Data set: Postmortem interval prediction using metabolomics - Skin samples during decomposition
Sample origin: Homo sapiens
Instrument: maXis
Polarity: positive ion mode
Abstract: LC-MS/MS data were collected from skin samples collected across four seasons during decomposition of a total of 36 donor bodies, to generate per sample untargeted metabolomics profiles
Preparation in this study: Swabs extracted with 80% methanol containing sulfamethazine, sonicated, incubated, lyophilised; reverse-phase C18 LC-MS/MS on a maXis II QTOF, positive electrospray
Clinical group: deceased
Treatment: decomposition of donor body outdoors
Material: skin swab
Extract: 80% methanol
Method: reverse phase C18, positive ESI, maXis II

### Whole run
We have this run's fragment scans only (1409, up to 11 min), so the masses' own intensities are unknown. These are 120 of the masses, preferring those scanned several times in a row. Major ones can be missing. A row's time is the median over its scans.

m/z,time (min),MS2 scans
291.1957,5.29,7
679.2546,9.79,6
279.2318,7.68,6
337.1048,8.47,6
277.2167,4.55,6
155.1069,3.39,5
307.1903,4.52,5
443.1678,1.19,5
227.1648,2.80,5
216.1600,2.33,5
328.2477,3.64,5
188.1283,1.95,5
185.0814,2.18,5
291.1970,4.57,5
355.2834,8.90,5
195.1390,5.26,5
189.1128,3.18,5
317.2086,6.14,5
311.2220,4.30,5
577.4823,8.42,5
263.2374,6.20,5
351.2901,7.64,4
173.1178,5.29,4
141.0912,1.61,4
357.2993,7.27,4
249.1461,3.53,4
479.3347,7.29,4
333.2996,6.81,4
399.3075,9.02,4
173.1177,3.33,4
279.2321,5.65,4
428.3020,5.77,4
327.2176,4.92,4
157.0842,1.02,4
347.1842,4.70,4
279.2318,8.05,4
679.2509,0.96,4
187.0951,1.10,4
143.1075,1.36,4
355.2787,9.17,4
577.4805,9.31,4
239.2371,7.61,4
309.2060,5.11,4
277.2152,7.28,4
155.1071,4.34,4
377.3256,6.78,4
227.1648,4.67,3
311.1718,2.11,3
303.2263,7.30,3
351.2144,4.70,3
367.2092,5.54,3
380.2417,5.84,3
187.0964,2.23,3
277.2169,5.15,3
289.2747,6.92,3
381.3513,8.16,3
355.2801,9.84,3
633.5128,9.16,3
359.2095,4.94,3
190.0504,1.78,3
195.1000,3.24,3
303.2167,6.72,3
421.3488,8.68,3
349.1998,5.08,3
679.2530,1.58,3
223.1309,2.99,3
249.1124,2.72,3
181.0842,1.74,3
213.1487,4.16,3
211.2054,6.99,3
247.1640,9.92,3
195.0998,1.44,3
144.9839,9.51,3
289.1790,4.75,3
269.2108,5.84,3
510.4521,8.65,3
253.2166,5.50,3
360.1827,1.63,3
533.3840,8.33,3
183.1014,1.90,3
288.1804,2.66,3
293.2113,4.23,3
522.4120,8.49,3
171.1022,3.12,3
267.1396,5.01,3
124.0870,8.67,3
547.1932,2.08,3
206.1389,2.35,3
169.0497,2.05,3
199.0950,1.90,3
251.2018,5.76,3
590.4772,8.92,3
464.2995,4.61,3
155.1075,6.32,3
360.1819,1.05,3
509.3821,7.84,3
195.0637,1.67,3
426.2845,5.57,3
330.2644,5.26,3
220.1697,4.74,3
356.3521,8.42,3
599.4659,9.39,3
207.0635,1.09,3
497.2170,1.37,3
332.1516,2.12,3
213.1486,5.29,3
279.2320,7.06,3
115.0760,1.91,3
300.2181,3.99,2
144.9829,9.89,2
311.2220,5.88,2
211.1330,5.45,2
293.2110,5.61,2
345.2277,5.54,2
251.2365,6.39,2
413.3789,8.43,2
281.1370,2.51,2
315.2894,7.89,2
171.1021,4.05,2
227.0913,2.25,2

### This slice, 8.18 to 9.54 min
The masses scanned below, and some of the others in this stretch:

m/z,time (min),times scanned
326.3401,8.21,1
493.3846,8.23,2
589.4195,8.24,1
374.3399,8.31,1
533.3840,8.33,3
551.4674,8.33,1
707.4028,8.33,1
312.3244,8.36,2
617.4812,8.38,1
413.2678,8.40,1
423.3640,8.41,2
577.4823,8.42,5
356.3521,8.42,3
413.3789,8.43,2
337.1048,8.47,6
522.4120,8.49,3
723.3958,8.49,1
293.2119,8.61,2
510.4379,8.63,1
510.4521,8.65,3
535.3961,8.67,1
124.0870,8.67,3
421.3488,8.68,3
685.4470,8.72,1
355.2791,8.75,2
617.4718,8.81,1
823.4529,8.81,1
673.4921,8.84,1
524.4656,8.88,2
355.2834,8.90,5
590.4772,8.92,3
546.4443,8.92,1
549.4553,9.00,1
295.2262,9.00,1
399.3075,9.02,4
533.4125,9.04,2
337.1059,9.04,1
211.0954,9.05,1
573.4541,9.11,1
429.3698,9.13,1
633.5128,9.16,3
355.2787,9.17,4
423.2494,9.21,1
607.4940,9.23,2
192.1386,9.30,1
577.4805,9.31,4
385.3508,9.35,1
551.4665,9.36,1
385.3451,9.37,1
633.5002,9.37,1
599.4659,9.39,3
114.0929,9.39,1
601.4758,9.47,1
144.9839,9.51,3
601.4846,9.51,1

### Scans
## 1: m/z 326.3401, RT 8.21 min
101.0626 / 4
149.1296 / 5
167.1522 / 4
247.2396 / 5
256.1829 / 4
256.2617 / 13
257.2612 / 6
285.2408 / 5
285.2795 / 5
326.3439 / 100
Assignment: Best ion formula, uncertain: C21H44NO+. A better scan would help confirm this.

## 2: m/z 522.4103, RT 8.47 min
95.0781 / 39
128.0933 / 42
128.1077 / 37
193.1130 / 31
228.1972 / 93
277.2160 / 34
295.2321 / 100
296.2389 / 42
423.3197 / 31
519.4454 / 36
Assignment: No confident formula. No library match.

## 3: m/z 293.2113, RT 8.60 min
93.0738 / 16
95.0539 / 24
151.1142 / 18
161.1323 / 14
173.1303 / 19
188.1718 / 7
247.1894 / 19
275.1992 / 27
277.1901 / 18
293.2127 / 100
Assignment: Best ion formula, uncertain: C18H29O3+. A better scan would help confirm this.

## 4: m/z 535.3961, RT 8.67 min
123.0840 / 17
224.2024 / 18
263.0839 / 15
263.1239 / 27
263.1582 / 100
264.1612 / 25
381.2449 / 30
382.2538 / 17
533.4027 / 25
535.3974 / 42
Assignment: Best ion formula, uncertain: C30H56NaO6+. Another ion of the same compound would help confirm this. Some main peaks are unassigned, so the spectrum may be mixed.

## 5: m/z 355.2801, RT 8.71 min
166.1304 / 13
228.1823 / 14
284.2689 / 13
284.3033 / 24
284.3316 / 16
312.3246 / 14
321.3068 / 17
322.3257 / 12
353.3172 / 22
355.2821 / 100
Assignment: Best ion formula, uncertain: C21H39O4+. A better scan would help confirm this.

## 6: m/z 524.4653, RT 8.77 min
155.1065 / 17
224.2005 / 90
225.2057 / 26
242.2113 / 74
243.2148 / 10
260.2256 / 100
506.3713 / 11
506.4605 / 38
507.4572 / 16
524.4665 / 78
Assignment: Ion formula C32H62NO4+; adduct and structure open. (p = 1.00).
Assigned peaks: m/z 155.1065 C9H15O2+; m/z 224.2005 C14H26NO+; m/z 242.2113 C14H28NO2+; m/z 506.4605 C32H60NO3+ (loss of H2O); m/z 524.4665 precursor

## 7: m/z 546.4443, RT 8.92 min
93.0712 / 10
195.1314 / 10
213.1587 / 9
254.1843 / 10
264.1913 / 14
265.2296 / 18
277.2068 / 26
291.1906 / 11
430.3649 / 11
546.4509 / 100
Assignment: Tentatively the lipid Cer 32:2;O3 (C32H61NO4, [M+Na]+). Another ion of the same compound would help confirm this. (p = 0.53).
Assigned peaks: m/z 93.0712 C7H9+; m/z 264.1913 C14H27NNaO2+; m/z 291.1906 C16H28NaO3+; m/z 430.3649 C26H49NNaO2+; m/z 546.4509 precursor

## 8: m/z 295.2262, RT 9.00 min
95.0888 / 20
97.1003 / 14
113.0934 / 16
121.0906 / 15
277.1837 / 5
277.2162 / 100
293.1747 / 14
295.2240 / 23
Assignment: Best ion formula, uncertain: C18H31O3+. (p = 0.82).
Assigned peaks: m/z 97.1003 C7H13+; m/z 277.2162 C18H29O2+ (loss of H2O); m/z 295.2240 precursor

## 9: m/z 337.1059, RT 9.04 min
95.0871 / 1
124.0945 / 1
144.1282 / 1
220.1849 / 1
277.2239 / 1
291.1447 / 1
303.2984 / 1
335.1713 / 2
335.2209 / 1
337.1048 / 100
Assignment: Ion formula C18H18NaO5+; adduct and structure open. Another ion of the same compound would help confirm this.

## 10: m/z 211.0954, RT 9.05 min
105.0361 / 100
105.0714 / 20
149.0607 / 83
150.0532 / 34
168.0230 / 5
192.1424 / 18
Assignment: Ion formula C11H15O4+; adduct and structure open. A better scan would help confirm this.

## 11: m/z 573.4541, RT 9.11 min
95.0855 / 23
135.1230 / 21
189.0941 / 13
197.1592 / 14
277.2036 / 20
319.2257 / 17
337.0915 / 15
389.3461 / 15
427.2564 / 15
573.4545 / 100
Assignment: Best ion formula, uncertain: C34H62NaO5+. Another ion of the same compound would help confirm this.

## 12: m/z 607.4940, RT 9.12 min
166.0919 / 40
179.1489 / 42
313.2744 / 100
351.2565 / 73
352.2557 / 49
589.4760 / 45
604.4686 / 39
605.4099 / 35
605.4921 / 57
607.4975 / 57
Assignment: Best ion formula, uncertain: C37H67O6+. A better scan would help confirm this.

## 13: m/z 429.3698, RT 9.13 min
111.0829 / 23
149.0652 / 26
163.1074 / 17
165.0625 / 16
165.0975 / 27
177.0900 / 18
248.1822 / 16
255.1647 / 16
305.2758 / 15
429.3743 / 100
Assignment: Best ion formula, uncertain: C29H49O2+. A better scan would help confirm this. Some main peaks are unassigned, so the spectrum may be mixed.

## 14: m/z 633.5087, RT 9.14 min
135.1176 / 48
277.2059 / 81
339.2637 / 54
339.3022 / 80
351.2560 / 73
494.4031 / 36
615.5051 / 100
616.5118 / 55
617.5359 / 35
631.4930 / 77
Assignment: Mass differences fit H2O to 615.5051. Fragments with one fitting formula: 135.1176 C10H15+. No confident formula. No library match.

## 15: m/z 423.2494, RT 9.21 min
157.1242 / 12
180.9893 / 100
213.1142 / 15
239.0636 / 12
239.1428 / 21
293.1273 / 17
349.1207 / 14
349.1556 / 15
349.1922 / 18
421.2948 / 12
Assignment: Tentatively dibutyl 2-dibutoxyphosphorylbutanedioate, CCCCOC(=O)CC(C(=O)OCCCC)P(=O)(OCCCC)OCCCC (C20H39O7P, [M+H]+). A better scan would help confirm this. (p = 0.54).
Possible structures for C20H39O7P [M+H]+ (probability): dibutyl 2-dibutoxyphosphorylbutanedioate, CCCCOC(=O)CC(C(=O)OCCCC)P(=O)(OCCCC)OCCCC (0.54); something else (0.46)
Assigned peaks: m/z 157.1242 C9H17O2+; m/z 180.9893 C4H6O6P+; m/z 213.1142 C11H17O4+; m/z 239.1428 C10H24O4P+

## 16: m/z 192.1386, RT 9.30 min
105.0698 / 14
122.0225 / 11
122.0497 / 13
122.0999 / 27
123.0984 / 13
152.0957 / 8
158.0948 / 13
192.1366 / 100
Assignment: Best ion formula, uncertain: C12H18NO+.

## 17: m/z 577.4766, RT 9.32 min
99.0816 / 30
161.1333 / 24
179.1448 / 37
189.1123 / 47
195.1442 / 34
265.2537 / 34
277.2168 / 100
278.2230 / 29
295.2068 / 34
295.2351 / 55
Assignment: Best ion formula, uncertain: C36H65O5+. A better scan would help confirm this. (p = 0.81).
Assigned peaks: m/z 99.0816 C6H11O+; m/z 161.1333 C12H17+; m/z 179.1448 C12H19O+; m/z 189.1123 C9H17O4+; m/z 265.2537 C18H33O+; m/z 277.2168 C18H29O2+; m/z 295.2068 C21H27O+

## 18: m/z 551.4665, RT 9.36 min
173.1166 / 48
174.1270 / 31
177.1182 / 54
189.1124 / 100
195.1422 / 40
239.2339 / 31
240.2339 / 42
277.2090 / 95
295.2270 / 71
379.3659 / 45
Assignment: Best ion formula, uncertain: C34H63O5+. A better scan would help confirm this. Some main peaks are unassigned, so the spectrum may be mixed.

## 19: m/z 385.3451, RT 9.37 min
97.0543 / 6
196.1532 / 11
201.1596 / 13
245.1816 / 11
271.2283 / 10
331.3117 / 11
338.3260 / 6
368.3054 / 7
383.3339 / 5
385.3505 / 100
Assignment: Best ion formula, uncertain: C27H45O+. A better scan would help confirm this.

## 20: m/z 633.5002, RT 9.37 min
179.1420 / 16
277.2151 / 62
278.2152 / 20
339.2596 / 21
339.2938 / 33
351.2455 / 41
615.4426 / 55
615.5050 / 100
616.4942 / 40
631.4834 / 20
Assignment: Best ion formula, uncertain: C34H69N2O8+. A better scan would help confirm this.

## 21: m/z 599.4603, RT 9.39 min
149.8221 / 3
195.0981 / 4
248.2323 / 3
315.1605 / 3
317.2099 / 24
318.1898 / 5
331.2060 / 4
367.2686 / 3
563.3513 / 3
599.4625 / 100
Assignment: Ion formula C36H64NaO5+; adduct and structure open. Another ion of the same compound would help confirm this.

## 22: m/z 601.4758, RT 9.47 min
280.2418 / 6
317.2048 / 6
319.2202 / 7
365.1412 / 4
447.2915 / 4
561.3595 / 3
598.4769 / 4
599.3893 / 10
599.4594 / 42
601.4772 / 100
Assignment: Best ion formula, uncertain: C36H66NaO5+. Another ion of the same compound would help confirm this.

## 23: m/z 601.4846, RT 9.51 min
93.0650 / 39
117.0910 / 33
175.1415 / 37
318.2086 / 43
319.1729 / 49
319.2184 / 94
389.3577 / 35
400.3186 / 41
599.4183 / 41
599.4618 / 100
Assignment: Best ion formula, uncertain: C36H66NaO5+. Another ion of the same compound would help confirm this.

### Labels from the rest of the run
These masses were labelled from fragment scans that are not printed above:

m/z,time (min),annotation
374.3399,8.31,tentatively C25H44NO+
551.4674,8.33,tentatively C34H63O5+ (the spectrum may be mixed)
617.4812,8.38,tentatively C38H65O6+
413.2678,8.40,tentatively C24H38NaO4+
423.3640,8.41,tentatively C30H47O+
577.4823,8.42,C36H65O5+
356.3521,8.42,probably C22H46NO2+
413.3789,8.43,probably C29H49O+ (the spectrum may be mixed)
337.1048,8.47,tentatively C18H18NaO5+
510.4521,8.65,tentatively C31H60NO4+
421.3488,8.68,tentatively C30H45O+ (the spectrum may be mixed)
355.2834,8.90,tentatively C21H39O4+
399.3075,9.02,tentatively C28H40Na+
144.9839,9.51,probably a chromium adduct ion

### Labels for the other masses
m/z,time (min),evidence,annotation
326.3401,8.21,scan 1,tentatively C21H44NO+
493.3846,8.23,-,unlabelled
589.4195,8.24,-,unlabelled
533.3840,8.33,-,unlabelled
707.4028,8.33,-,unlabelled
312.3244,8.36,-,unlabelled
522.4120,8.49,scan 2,unlabelled
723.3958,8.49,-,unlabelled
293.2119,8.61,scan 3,tentatively C18H29O3+
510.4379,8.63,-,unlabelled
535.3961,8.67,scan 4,tentatively C30H56NaO6+ (the spectrum may be mixed)
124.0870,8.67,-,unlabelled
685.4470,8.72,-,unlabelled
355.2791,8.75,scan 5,tentatively C21H39O4+
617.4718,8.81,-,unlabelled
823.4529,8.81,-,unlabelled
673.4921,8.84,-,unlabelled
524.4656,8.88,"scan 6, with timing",probably [M+H]+ of the molecule that gives 546.4443 (tentatively Cer 32:2;O3)
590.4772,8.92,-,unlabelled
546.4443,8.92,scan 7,"tentatively Cer 32:2;O3, C32H61NO4 [M+Na]+"
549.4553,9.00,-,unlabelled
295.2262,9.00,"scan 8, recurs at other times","tentatively C18H31O3+ (perhaps background, or a peak's tail)"
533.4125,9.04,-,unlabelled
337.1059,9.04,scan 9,probably C18H18NaO5+
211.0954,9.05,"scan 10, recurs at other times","probably C11H15O4+ (perhaps background, or a peak's tail)"
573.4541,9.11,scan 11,tentatively C34H62NaO5+
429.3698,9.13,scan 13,tentatively C29H49O2+ (the spectrum may be mixed)
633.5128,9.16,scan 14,unlabelled
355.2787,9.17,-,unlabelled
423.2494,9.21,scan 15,"tentatively dibutyl 2-dibutoxyphosphorylbutanedioate, C20H39O7P [M+H]+, usually a lab contaminant"
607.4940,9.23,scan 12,tentatively C37H67O6+
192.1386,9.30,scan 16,tentatively C12H18NO+
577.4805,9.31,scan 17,tentatively C36H65O5+
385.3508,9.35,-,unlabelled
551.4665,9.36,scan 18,tentatively C34H63O5+ (the spectrum may be mixed)
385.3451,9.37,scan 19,tentatively C27H45O+
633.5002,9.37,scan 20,tentatively C34H69N2O8+
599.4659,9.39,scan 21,probably C36H64NaO5+
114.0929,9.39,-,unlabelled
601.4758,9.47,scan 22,tentatively C36H66NaO5+
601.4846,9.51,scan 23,tentatively C36H66NaO5+

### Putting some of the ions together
- At 8.92 min, 2 masses probably come from one molecule, tentatively Cer 32:2;O3 (C32H61NO4): 546.4443 [M+Na]+ and 524.4656 [M+H]+.